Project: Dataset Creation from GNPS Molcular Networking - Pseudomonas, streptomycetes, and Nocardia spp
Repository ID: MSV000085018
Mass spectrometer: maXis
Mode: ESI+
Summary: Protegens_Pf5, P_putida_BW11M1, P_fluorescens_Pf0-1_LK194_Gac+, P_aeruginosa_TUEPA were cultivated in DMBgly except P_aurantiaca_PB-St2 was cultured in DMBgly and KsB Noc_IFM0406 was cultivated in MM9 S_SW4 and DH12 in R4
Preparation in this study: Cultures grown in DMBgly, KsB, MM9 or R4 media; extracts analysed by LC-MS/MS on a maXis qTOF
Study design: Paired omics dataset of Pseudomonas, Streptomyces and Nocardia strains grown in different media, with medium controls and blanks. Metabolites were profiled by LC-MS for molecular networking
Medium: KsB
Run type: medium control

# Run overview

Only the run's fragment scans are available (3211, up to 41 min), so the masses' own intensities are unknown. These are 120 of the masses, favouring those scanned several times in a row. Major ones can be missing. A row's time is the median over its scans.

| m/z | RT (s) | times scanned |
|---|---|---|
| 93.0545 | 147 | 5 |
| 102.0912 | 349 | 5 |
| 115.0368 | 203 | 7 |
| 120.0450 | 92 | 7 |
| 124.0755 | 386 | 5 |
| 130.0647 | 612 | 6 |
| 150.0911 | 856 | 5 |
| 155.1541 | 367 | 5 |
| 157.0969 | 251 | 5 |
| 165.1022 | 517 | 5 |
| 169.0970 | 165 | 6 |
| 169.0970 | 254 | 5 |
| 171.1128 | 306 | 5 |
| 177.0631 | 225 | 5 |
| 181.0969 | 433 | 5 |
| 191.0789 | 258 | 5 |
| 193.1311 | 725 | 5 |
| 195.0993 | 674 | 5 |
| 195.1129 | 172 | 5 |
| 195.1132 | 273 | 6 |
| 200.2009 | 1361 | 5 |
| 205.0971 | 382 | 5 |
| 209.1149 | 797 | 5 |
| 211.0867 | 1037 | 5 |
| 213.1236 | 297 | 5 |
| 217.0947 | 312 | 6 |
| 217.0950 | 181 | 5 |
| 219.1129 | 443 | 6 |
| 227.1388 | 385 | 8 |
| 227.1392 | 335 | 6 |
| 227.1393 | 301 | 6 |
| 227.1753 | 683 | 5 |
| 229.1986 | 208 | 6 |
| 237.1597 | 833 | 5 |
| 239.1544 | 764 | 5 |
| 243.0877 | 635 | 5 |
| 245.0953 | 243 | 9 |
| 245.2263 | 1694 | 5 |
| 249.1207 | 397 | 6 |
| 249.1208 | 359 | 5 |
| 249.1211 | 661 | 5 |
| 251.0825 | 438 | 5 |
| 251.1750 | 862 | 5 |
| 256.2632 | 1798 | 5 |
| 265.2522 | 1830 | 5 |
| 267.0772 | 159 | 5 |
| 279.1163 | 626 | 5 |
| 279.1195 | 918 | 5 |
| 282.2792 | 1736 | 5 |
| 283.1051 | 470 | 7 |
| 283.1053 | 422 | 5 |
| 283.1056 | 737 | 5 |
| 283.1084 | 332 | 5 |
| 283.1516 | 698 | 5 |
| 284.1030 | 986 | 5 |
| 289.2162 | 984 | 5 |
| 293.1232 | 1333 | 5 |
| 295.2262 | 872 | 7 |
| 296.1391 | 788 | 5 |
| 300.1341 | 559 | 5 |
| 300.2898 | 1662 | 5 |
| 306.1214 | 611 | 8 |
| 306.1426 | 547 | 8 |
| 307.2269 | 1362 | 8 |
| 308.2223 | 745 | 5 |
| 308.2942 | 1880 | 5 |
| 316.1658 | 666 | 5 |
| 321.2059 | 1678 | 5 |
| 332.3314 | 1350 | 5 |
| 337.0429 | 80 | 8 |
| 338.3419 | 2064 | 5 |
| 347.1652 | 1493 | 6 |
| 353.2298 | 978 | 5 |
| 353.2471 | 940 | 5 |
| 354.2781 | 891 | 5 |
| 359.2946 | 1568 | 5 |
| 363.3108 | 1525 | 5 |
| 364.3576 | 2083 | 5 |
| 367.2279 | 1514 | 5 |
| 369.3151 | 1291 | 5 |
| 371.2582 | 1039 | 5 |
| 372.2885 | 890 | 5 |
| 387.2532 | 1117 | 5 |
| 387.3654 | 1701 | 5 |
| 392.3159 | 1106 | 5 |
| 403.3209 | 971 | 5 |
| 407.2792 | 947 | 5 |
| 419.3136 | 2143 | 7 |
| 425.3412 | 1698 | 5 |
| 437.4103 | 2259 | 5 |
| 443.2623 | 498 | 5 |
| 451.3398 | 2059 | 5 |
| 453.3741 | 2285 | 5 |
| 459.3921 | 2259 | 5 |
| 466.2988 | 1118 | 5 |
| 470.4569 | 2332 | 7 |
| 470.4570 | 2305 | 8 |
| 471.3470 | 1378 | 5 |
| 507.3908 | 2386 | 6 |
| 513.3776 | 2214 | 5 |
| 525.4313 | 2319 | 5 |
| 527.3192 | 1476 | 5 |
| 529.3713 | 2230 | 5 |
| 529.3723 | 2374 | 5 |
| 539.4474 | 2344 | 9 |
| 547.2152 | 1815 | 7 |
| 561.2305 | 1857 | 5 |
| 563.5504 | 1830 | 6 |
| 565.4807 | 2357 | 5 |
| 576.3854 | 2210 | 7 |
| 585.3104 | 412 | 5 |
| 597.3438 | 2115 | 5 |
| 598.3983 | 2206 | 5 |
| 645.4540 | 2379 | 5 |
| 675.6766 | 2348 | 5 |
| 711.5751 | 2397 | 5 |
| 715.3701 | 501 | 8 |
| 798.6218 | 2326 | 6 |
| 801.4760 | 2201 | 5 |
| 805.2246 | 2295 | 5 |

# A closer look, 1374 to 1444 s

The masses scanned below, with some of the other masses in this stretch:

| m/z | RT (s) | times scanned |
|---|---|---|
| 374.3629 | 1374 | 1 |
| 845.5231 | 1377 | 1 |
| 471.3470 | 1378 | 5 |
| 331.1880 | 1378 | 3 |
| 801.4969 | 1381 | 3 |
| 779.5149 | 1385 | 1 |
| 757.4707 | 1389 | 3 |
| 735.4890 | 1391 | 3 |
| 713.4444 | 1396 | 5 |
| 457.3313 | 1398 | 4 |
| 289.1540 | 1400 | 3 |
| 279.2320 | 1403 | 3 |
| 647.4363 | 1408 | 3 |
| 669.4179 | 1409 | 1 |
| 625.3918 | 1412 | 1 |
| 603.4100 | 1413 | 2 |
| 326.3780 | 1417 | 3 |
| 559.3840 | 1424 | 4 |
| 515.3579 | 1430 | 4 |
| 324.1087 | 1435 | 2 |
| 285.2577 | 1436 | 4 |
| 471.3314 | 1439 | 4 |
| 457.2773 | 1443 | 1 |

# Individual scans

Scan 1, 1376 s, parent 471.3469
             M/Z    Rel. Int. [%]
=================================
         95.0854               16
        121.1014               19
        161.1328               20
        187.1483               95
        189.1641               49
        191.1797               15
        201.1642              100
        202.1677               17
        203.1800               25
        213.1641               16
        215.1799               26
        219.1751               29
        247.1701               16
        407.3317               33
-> Likely formula C30H46O4 ([M+H]+, ion C30H47O4+). Estimated probability 0.79. Class: Prenol lipids.
Assigned peaks:
95.0854 C7H11+
121.1014 C9H13+
161.1328 C12H17+
187.1483 C14H19+
189.1641 C14H21+
191.1797 C14H23+
201.1642 C15H21+
203.1800 C15H23+
213.1641 C16H21+
215.1799 C16H23+
219.1751 C15H23O+
247.1701 C16H23O2+
407.3317 C29H43O+ (CH2O2 + H2O lost)
Chance of each structure:
CC1(C)CCC2(C(=O)O)CCC3(C)C(=CCC4C5(C)CCC(=O)C(C)(CO)C5CCC43C)C2C1 as [M+H]+: 8%
C=C(C)C1CCC2(C(=O)O)CCC3(C)C(CCC4C5(C)CCC(=O)C(C)(C)C5C(O)CC43C)C12 as [M+H]+: 7%
Asiatic Acid, CC1CCC2(C(=O)O)CCC3(C)C(=CCC4C5(C)CC(O)C(O)C(C)(CO)C5CCC43C)C2C1C as [M+H-H2O]+: 3%
not listed: 82%

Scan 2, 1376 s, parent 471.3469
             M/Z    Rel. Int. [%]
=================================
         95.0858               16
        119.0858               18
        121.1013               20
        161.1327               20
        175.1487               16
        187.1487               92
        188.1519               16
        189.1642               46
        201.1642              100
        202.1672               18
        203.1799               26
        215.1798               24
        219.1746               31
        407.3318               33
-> Likely formula C30H46O4 ([M+H]+, ion C30H47O4+). Estimated probability 0.79.
Assigned peaks:
95.0858 C7H11+
119.0858 C9H11+
121.1013 C9H13+
161.1327 C12H17+
175.1487 C13H19+
187.1487 C14H19+
189.1642 C14H21+
201.1642 C15H21+
203.1799 C15H23+
215.1798 C16H23+
219.1746 C15H23O+
407.3318 C29H43O+ (CH2O2 + H2O lost)
Chance of each structure:
CC1(C)CCC2(C(=O)O)CCC3(C)C(=CCC4C5(C)CCC(=O)C(C)(CO)C5CCC43C)C2C1 as [M+H]+: 8%
C=C(C)C1CCC2(C(=O)O)CCC3(C)C(CCC4C5(C)CCC(=O)C(C)(C)C5C(O)CC43C)C12 as [M+H]+: 7%
Asiatic Acid, CC1CCC2(C(=O)O)CCC3(C)C(=CCC4C5(C)CC(O)C(O)C(C)(CO)C5CCC43C)C2C1C as [M+H-H2O]+: 3%
not listed: 82%

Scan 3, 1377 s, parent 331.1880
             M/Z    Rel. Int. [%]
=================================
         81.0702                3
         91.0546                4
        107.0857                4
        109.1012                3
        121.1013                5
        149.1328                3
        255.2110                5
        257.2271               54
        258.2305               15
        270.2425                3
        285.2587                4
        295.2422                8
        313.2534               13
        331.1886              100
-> Low-mass fragments fit 149.1328 C11H17+, 121.1013 C9H13+, 109.1012 C8H13+, 107.0857 C8H11+, 91.0546 C7H7+, 81.0702 C6H9+. No confident formula. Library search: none.

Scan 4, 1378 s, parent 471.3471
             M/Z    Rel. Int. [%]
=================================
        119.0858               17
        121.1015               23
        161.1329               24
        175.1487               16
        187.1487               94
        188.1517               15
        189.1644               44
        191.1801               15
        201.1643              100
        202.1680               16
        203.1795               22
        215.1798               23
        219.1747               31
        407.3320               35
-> Likely formula C30H46O4 ([M+H]+, ion C30H47O4+). Estimated probability 0.79.
Assigned peaks:
119.0858 C9H11+
121.1015 C9H13+
161.1329 C12H17+
175.1487 C13H19+
187.1487 C14H19+
189.1644 C14H21+
191.1801 C14H23+
201.1643 C15H21+
203.1795 C15H23+
215.1798 C16H23+
219.1747 C15H23O+
407.3320 C29H43O+ (CH2O2 + H2O lost)
Chance of each structure:
CC1(C)CCC2(C(=O)O)CCC3(C)C(=CCC4C5(C)CCC(=O)C(C)(CO)C5CCC43C)C2C1 as [M+H]+: 8%
C=C(C)C1CCC2(C(=O)O)CCC3(C)C(CCC4C5(C)CCC(=O)C(C)(C)C5C(O)CC43C)C12 as [M+H]+: 7%
Asiatic Acid, CC1CCC2(C(=O)O)CCC3(C)C(=CCC4C5(C)CC(O)C(O)C(C)(CO)C5CCC43C)C2C1C as [M+H-H2O]+: 3%
not listed: 82%

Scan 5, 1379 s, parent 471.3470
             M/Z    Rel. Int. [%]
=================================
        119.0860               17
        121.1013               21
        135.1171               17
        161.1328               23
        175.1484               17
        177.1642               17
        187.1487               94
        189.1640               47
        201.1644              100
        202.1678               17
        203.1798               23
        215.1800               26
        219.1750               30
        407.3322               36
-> Likely formula C30H46O4 ([M+H]+, ion C30H47O4+). Estimated probability 0.79.
Assigned peaks:
119.0860 C9H11+
121.1013 C9H13+
135.1171 C10H15+
161.1328 C12H17+
175.1484 C13H19+
177.1642 C13H21+
187.1487 C14H19+
189.1640 C14H21+
201.1644 C15H21+
203.1798 C15H23+
215.1800 C16H23+
219.1750 C15H23O+
407.3322 C29H43O+ (CH2O2 + H2O lost)
Chance of each structure:
CC1(C)CCC2(C(=O)O)CCC3(C)C(=CCC4C5(C)CCC(=O)C(C)(CO)C5CCC43C)C2C1 as [M+H]+: 8%
C=C(C)C1CCC2(C(=O)O)CCC3(C)C(CCC4C5(C)CCC(=O)C(C)(C)C5C(O)CC43C)C12 as [M+H]+: 7%
Asiatic Acid, CC1CCC2(C(=O)O)CCC3(C)C(=CCC4C5(C)CC(O)C(O)C(C)(CO)C5CCC43C)C2C1C as [M+H-H2O]+: 3%
not listed: 82%

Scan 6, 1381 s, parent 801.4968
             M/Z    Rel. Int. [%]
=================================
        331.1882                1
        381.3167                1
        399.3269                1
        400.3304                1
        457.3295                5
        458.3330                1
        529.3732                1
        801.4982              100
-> Likely formula C40H74O14 ([M+Na]+, ion C40H74NaO14+). Another ion of the same compound would help confirm this. Estimated probability 0.83.
Assigned peaks:
331.1882 C18H28NaO4+
381.3167 C27H41O+
399.3269 C27H43O2+
457.3295 C27H46NaO4+
801.4982 precursor

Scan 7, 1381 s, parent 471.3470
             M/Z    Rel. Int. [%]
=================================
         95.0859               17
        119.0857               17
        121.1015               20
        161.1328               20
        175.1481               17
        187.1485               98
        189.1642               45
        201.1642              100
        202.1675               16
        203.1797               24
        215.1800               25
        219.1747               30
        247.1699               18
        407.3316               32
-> Likely formula C30H46O4 ([M+H]+, ion C30H47O4+). Estimated probability 0.79. Class: Prenol lipids.
Assigned peaks:
95.0859 C7H11+
119.0857 C9H11+
121.1015 C9H13+
161.1328 C12H17+
175.1481 C13H19+
187.1485 C14H19+
189.1642 C14H21+
201.1642 C15H21+
203.1797 C15H23+
215.1800 C16H23+
219.1747 C15H23O+
247.1699 C16H23O2+
407.3316 C29H43O+ (CH2O2 + H2O lost)
Chance of each structure:
CC1(C)CCC2(C(=O)O)CCC3(C)C(=CCC4C5(C)CCC(=O)C(C)(CO)C5CCC43C)C2C1 as [M+H]+: 8%
C=C(C)C1CCC2(C(=O)O)CCC3(C)C(CCC4C5(C)CCC(=O)C(C)(C)C5C(O)CC43C)C12 as [M+H]+: 7%
Asiatic Acid, CC1CCC2(C(=O)O)CCC3(C)C(=CCC4C5(C)CC(O)C(O)C(C)(CO)C5CCC43C)C2C1C as [M+H-H2O]+: 3%
not listed: 82%

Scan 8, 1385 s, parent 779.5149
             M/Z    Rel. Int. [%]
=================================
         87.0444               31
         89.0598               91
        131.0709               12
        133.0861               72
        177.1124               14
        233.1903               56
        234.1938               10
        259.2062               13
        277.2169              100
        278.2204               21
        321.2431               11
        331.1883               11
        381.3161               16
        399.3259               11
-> Appears at about the same time as scan 6, and the two masses fit one molecule, C40H74O14, as [M+Na]+ there and [M+H]+ here. The ion is then C40H75O14+.
Assigned peaks:
87.0444 C4H7O2+
89.0598 C4H9O2+
131.0709 C6H11O3+
133.0861 C6H13O3+
177.1124 C8H17O4+
233.1903 C16H25O+
259.2062 C18H27O+
277.2169 C18H29O2+
321.2431 C20H33O3+
381.3161 C27H41O+
399.3259 C27H43O2+
Chance of each structure for C40H74O14 [M+H]+:
Triton X-100.13, CC(C)(C)CC(C)(C)c1ccc(OCCOCCOCCOCCOCCOCCOCCOCCOCCOCCOCCOCCOCCO)cc1: 53%
CCCCCCCCc1ccc(OCCOCCOCCOCCOCCOCCOCCOCCOCCOCCOCCOCCOCCO)cc1: 5%
not listed: 42%

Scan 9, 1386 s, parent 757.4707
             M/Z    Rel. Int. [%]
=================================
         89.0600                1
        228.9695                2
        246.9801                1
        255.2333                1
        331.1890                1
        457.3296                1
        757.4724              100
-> Likely formula C38H70O13 ([M+Na]+, ion C38H70NaO13+). Another ion of the same compound would help confirm this. Estimated probability 0.86.
Assigned peaks:
89.0600 C4H9O2+
255.2333 C16H31O2+
331.1890 C18H28NaO4+
457.3296 C27H46NaO4+
757.4724 precursor

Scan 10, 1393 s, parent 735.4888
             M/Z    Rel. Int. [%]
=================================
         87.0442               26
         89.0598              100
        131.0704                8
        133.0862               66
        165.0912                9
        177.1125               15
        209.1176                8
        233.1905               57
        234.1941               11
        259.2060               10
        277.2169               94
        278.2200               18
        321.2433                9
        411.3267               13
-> Elutes with scan 9, and the two masses fit one molecule, C38H70O13, as [M+Na]+ there and [M+H]+ here. Tentatively CCCCCCCCc1ccc(OCCOCCOCCOCCOCCOCCOCCOCCOCCOCCOCCOCCO)cc1 or a related isomer (C38H70O13, [M+H]+). Estimated probability 0.51.
Assigned peaks:
87.0442 C4H7O2+
89.0598 C4H9O2+
131.0704 C6H11O3+
133.0862 C6H13O3+
165.0912 C10H13O2+
177.1125 C8H17O4+
209.1176 C12H17O3+
233.1905 C16H25O+
259.2060 C18H27O+
277.2169 C18H29O2+
321.2433 C20H33O3+

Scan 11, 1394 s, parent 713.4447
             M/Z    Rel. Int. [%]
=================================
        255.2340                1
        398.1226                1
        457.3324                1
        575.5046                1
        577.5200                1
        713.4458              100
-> Ion formula probably C36H66NaO12+. Another ion of the same compound would help confirm this.

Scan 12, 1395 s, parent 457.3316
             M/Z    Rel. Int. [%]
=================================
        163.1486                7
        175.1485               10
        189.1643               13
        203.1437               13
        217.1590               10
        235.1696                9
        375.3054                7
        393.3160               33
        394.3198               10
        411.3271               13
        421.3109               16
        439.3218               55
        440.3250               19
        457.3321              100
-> Likely formula C29H44O4 ([M+H]+, ion C29H45O4+). Estimated probability 0.97.
Assigned peaks:
163.1486 C12H19+
175.1485 C13H19+
189.1643 C14H21+
203.1437 C14H19O+
217.1590 C15H21O+
235.1696 C15H23O2+
375.3054 C28H39+
393.3160 C28H41O+ (CH2O2 + H2O lost)
411.3271 C28H43O2+ (CH2O2 lost)
421.3109 C29H41O2+ (2 H2O lost)
439.3218 C29H43O3+ (H2O lost)
457.3321 precursor

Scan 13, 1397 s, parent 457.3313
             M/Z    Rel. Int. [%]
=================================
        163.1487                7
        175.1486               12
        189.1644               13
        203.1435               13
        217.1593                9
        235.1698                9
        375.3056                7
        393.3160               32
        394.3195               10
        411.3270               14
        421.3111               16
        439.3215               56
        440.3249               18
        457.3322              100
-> Likely formula C29H44O4 ([M+H]+, ion C29H45O4+). Estimated probability 0.97.
Assigned peaks:
163.1487 C12H19+
175.1486 C13H19+
189.1644 C14H21+
203.1435 C14H19O+
217.1593 C15H21O+
235.1698 C15H23O2+
375.3056 C28H39+
393.3160 C28H41O+ (CH2O2 + H2O lost)
411.3270 C28H43O2+ (CH2O2 lost)
421.3111 C29H41O2+ (2 H2O lost)
439.3215 C29H43O3+ (H2O lost)
457.3322 precursor

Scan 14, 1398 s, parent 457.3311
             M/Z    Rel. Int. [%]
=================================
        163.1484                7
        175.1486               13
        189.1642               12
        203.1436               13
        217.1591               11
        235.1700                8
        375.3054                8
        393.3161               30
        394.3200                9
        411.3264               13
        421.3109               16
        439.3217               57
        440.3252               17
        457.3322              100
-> Likely formula C29H44O4 ([M+H]+, ion C29H45O4+). Estimated probability 0.97.
Assigned peaks:
163.1484 C12H19+
175.1486 C13H19+
189.1642 C14H21+
203.1436 C14H19O+
217.1591 C15H21O+
235.1700 C15H23O2+
375.3054 C28H39+
393.3161 C28H41O+ (CH2O2 + H2O lost)
411.3264 C28H43O2+ (CH2O2 lost)
421.3109 C29H41O2+ (2 H2O lost)
439.3217 C29H43O3+ (H2O lost)
457.3322 precursor

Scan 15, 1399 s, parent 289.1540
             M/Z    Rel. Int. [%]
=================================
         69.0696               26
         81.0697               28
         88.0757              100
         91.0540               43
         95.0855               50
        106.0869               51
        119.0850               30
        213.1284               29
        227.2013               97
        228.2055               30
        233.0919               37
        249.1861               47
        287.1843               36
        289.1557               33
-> Ion formula probably C16H21N2O3+. This scan alone may not settle the call. Estimated probability 0.69.
Assigned peaks:
69.0696 C5H9+
81.0697 C6H9+
88.0757 C4H10NO+
91.0540 C7H7+
95.0855 C7H11+
106.0869 C4H12NO2+
119.0850 C9H11+
213.1284 C15H17O+ (CH4N2O2 lost)
233.0919 C12H13N2O3+ (C4H8 lost)
289.1557 precursor

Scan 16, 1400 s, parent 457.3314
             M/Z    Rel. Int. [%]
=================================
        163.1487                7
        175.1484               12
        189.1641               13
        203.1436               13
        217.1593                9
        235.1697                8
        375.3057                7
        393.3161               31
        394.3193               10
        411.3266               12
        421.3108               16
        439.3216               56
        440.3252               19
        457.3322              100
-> Likely formula C29H44O4 ([M+H]+, ion C29H45O4+). Estimated probability 0.97.
Assigned peaks:
163.1487 C12H19+
175.1484 C13H19+
189.1641 C14H21+
203.1436 C14H19O+
217.1593 C15H21O+
235.1697 C15H23O2+
375.3057 C28H39+
393.3161 C28H41O+ (CH2O2 + H2O lost)
411.3266 C28H43O2+ (CH2O2 lost)
421.3108 C29H41O2+ (2 H2O lost)
439.3216 C29H43O3+ (H2O lost)
457.3322 precursor

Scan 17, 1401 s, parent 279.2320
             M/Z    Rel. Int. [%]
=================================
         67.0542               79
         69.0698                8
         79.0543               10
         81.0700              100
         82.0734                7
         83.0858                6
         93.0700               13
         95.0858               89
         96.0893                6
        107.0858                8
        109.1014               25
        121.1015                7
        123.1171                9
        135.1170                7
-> The ion is C18H31O2+. Estimated probability 1.00.
Assigned peaks:
67.0542 C5H7+
69.0698 C5H9+
79.0543 C6H7+
81.0700 C6H9+
83.0858 C6H11+
93.0700 C7H9+
95.0858 C7H11+
107.0858 C8H11+
109.1014 C8H13+
121.1015 C9H13+
123.1171 C9H15+
135.1170 C10H15+

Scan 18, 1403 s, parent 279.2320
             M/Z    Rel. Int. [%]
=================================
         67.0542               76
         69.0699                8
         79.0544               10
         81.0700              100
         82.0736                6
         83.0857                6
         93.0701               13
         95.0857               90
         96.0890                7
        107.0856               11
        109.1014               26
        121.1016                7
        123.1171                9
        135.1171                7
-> The ion is C18H31O2+. Estimated probability 1.00.
Assigned peaks:
67.0542 C5H7+
69.0699 C5H9+
79.0544 C6H7+
81.0700 C6H9+
83.0857 C6H11+
93.0701 C7H9+
95.0857 C7H11+
107.0856 C8H11+
109.1014 C8H13+
121.1016 C9H13+
123.1171 C9H15+
135.1171 C10H15+

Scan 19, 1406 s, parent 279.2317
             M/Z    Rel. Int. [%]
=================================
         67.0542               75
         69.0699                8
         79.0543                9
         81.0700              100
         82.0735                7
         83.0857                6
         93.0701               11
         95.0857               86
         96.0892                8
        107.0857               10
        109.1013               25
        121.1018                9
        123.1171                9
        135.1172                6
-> The ion is C18H31O2+. Estimated probability 1.00.
Assigned peaks:
67.0542 C5H7+
69.0699 C5H9+
79.0543 C6H7+
81.0700 C6H9+
83.0857 C6H11+
93.0701 C7H9+
95.0857 C7H11+
107.0857 C8H11+
109.1013 C8H13+
121.1018 C9H13+
123.1171 C9H15+
135.1172 C10H15+

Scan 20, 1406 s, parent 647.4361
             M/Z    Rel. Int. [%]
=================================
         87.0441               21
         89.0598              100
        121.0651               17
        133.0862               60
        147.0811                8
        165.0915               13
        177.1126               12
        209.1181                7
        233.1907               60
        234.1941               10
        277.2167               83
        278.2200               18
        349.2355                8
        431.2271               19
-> Likely formula C34H62O11 ([M+H]+, ion C34H63O11+). Estimated probability 0.88.
Assigned peaks:
87.0441 C4H7O2+
89.0598 C4H9O2+
121.0651 C8H9O+
133.0862 C6H13O3+
147.0811 C10H11O+
165.0915 C10H13O2+
177.1126 C8H17O4+
209.1181 C12H17O3+
233.1907 C16H25O+
277.2167 C18H29O2+
431.2271 C21H35O9+
Chance of each structure for C34H62O11 [M+H]+:
Oxtoxynol-10, CC(C)(C)CC(C)(C)c1ccc(OCCOCCOCCOCCOCCOCCOCCOCCOCCOCCO)cc1: 46%
not listed: 54%

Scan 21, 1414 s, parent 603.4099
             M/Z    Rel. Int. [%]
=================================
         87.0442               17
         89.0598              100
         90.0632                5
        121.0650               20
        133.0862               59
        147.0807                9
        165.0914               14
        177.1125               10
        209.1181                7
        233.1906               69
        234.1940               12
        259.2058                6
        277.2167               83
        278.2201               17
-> [M+H]+ of C32H58O10; best candidate, uncertain: Igepal CA, CC(C)(C)CC(C)(C)c1ccc(OCCOCCOCCOCCOCCOCCOCCOCCOCCO)cc1. Estimated probability 0.55.
Assigned peaks:
87.0442 C4H7O2+
89.0598 C4H9O2+
121.0650 C8H9O+
133.0862 C6H13O3+
147.0807 C10H11O+
165.0914 C10H13O2+
177.1125 C8H17O4+
209.1181 C12H17O3+
233.1906 C16H25O+
259.2058 C18H27O+
277.2167 C18H29O2+
Chance of each structure for C32H58O10 [M+H]+:
Igepal CA, CC(C)(C)CC(C)(C)c1ccc(OCCOCCOCCOCCOCCOCCOCCOCCOCCO)cc1: 55%
not listed: 45%

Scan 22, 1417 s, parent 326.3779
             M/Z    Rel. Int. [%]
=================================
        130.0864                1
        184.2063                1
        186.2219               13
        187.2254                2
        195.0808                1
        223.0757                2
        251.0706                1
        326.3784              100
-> The ion is C22H48N+. Estimated probability 0.98. Class: Organonitrogen compounds. This scan alone may not settle the call.
Assigned peaks:
184.2063 C12H26N+
186.2219 C12H28N+
326.3784 precursor

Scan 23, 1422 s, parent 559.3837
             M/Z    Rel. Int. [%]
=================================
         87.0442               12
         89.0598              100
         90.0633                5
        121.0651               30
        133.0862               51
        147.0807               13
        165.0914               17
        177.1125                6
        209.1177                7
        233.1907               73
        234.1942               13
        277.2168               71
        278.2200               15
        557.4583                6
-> [M+H]+ of C30H54O9; best candidate, uncertain: Anapoe-X-114, CC(C)(C)CC(C)(C)c1ccc(OCCOCCOCCOCCOCCOCCOCCOCCO)cc1. Estimated probability 0.68.
Assigned peaks:
87.0442 C4H7O2+
89.0598 C4H9O2+
121.0651 C8H9O+
133.0862 C6H13O3+
147.0807 C10H11O+
165.0914 C10H13O2+
177.1125 C8H17O4+
209.1177 C12H17O3+
233.1907 C16H25O+
277.2168 C18H29O2+
Chance of each structure for C30H54O9 [M+H]+:
Anapoe-X-114, CC(C)(C)CC(C)(C)c1ccc(OCCOCCOCCOCCOCCOCCOCCOCCO)cc1: 68%
not listed: 32%

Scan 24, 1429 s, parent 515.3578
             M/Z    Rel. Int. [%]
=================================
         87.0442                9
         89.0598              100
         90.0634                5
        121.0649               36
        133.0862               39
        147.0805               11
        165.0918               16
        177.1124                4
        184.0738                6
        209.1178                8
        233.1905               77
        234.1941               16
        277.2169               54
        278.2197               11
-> [M+H]+ of C28H50O8; best candidate, uncertain: CC(C)(C)CC(C)(C)c1ccc(OCCOCCOCCOCCOCCOCCOCCO)cc1. Estimated probability 0.70.
Assigned peaks:
87.0442 C4H7O2+
121.0649 C8H9O+
147.0805 C10H11O+
165.0918 C10H13O2+
209.1178 C12H17O3+
233.1905 C16H25O+
277.2169 C18H29O2+
Chance of each structure for C28H50O8 [M+H]+:
CC(C)(C)CC(C)(C)c1ccc(OCCOCCOCCOCCOCCOCCOCCO)cc1: 70%
not listed: 30%

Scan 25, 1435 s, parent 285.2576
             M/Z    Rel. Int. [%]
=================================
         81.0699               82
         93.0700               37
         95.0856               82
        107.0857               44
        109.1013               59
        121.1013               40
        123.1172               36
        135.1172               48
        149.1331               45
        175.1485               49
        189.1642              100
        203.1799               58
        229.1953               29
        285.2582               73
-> The ion is C21H33+. Estimated probability 1.00. Class: Steroids and steroid derivatives.
Assigned peaks:
81.0699 C6H9+
93.0700 C7H9+
95.0856 C7H11+
107.0857 C8H11+
109.1013 C8H13+
121.1013 C9H13+
123.1172 C9H15+
135.1172 C10H15+
149.1331 C11H17+
175.1485 C13H19+
189.1642 C14H21+ (C7H12 lost)
203.1799 C15H23+ (C6H10 lost)
229.1953 C17H25+ (C4H8 lost)
285.2582 precursor
Chance of each structure:
pregnanediol, CC(O)C1CCC2C3CCC4CC(O)CCC4(C)C3CCC12C as [M+H-2H2O]+: 30%
5alpha-pregnene-3beta-ol, C=CC1CCC2C3CCC4CC(O)CCC4(C)C3CCC12C as [M+H-H2O]+: 4%
not listed: 66%

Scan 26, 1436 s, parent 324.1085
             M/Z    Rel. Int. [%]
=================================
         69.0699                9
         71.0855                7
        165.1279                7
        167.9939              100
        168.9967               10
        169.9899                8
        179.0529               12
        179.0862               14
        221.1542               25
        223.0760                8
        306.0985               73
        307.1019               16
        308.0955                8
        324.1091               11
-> Likely formula C16H21NO2S2 ([M+H]+, ion C16H22NO2S2+). Estimated probability 0.96.
Assigned peaks:
69.0699 C5H9+
71.0855 C5H11+
165.1279 C11H17O+
167.9939 C7H6NS2+
179.0529 C10H11OS+
179.0862 C14H11+
221.1542 C14H21O2+
306.0985 C16H20NOS2+ (H2O lost)
324.1091 precursor
Chance of each structure for C16H21NO2S2 [M+H]+:
O=C(O)CCCCCCCCSc1nc2ccccc2s1 (in silico): 21%
not listed: 79%

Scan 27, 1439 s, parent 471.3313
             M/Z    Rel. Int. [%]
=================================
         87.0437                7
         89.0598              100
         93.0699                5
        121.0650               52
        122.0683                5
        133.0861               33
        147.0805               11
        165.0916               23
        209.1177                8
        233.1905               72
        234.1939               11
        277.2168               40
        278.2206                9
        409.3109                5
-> [M+H]+ of C26H46O7; best candidate, uncertain: CC(C)(C)CC(C)(C)c1ccc(OCCOCCOCCOCCOCCOCCO)cc1. Estimated probability 0.56.
Assigned peaks:
87.0437 C4H7O2+
93.0699 C7H9+
121.0650 C8H9O+
147.0805 C10H11O+
165.0916 C10H13O2+
209.1177 C12H17O3+
233.1905 C16H25O+
277.2168 C18H29O2+
Chance of each structure for C26H46O7 [M+H]+:
CC(C)(C)CC(C)(C)c1ccc(OCCOCCOCCOCCOCCOCCO)cc1: 56%
CCCCCCCCc1ccc(OCCOCCOCCOCCOCCOCCO)cc1: 9%
not listed: 35%

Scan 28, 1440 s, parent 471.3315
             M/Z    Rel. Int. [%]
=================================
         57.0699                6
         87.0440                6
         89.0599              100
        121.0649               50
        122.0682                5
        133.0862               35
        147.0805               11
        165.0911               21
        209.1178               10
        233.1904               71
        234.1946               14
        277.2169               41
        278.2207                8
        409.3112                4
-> [M+H]+ of C26H46O7; best candidate, uncertain: CC(C)(C)CC(C)(C)c1ccc(OCCOCCOCCOCCOCCOCCO)cc1. Estimated probability 0.56.
Assigned peaks:
57.0699 C4H9+
87.0440 C4H7O2+
121.0649 C8H9O+
147.0805 C10H11O+
165.0911 C10H13O2+
209.1178 C12H17O3+
233.1904 C16H25O+
277.2169 C18H29O2+
Chance of each structure for C26H46O7 [M+H]+:
CC(C)(C)CC(C)(C)c1ccc(OCCOCCOCCOCCOCCOCCO)cc1: 56%
CCCCCCCCc1ccc(OCCOCCOCCOCCOCCOCCO)cc1: 9%
not listed: 35%

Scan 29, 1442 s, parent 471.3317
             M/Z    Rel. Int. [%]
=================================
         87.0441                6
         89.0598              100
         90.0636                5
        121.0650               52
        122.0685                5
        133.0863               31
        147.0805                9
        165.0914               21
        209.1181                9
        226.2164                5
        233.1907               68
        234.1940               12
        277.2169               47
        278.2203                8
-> [M+H]+ of C26H46O7; best candidate, uncertain: CC(C)(C)CC(C)(C)c1ccc(OCCOCCOCCOCCOCCOCCO)cc1. Estimated probability 0.56.
Assigned peaks:
87.0441 C4H7O2+
121.0650 C8H9O+
147.0805 C10H11O+
165.0914 C10H13O2+
209.1181 C12H17O3+
233.1907 C16H25O+
277.2169 C18H29O2+
Chance of each structure for C26H46O7 [M+H]+:
CC(C)(C)CC(C)(C)c1ccc(OCCOCCOCCOCCOCCOCCO)cc1: 56%
CCCCCCCCc1ccc(OCCOCCOCCOCCOCCOCCO)cc1: 9%
not listed: 35%

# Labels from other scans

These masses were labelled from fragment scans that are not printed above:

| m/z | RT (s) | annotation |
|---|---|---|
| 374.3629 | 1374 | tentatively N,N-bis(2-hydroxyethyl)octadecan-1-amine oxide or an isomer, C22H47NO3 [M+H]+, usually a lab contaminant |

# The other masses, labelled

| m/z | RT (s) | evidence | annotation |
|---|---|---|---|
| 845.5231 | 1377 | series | likely a PEG-type polymer or detergent, one of a series with steps of C2H4O |
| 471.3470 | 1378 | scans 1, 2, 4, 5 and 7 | probably C30H46O4 [M+H]+ |
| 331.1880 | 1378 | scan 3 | unlabelled |
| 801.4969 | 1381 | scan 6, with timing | probably [M+Na]+ of the molecule that gives 779.5149 (C40H74O14) |
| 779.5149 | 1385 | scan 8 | probably C40H74O14 [M+H]+ |
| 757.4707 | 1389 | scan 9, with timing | probably [M+Na]+ of the molecule that gives 735.4890 (C38H70O13), usually a lab contaminant |
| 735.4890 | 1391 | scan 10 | tentatively CCCCCCCCc1ccc(OCCOCCOCCOCCOCCOCCOCCOCCOCCOCCOCCOCCO)cc1 or an isomer, C38H70O13 [M+H]+, usually a lab contaminant |
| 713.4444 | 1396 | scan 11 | tentatively C36H66NaO12+, in a PEG-type series, so probably a contaminant |
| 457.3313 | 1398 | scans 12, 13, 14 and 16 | probably C29H44O4 [M+H]+ |
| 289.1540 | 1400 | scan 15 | tentatively C16H21N2O3+ |
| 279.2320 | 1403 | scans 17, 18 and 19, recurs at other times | C18H31O2+ (perhaps background, or a peak's tail) |
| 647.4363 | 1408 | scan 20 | probably C34H62O11 [M+H]+, in a PEG-type series, so probably a contaminant |
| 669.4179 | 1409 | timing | probably [M+Na]+ of the molecule that gives 647.4363 (C34H62O11), in a PEG-type series, so probably a contaminant |
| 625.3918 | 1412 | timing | probably [M+Na]+ of the molecule that gives 603.4100 (tentatively Igepal CA), usually a lab contaminant |
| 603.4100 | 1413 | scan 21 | tentatively Igepal CA, C32H58O10 [M+H]+, usually a lab contaminant |
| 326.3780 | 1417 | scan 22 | probably C22H48N+ |
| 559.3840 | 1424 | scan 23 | tentatively Anapoe-X-114, C30H54O9 [M+H]+, usually a lab contaminant |
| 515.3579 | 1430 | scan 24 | tentatively CC(C)(C)CC(C)(C)c1ccc(OCCOCCOCCOCCOCCOCCOCCO)cc1, C28H50O8 [M+H]+, usually a lab contaminant |
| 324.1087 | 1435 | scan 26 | probably C16H21NO2S2 [M+H]+ |
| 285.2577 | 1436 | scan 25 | C21H33+ |
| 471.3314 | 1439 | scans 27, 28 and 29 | tentatively CC(C)(C)CC(C)(C)c1ccc(OCCOCCOCCOCCOCCOCCO)cc1, C26H46O7 [M+H]+, usually a lab contaminant |
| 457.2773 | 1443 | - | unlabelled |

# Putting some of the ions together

- At 1385 s, 2 masses probably come from one molecule, C40H74O14: 779.5149 [M+H]+ and 801.4969 [M+Na]+.
- At 1391 s, 2 masses probably come from one molecule, tentatively CCCCCCCCc1ccc(OCCOCCOCCOCCOCCOCCOCCOCCOCCOCCOCCOCCO)cc1 or an isomer (C38H70O13), usually a lab contaminant: 735.4890 [M+H]+ and 757.4707 [M+Na]+.
- At 1408 s, 2 masses probably come from one molecule, C34H62O11, in a PEG-type series, so probably a contaminant: 647.4363 [M+H]+ and 669.4179 [M+Na]+.
- At 1413 s, 2 masses probably come from one molecule, tentatively Igepal CA (C32H58O10), usually a lab contaminant: 603.4100 [M+H]+ and 625.3918 [M+Na]+.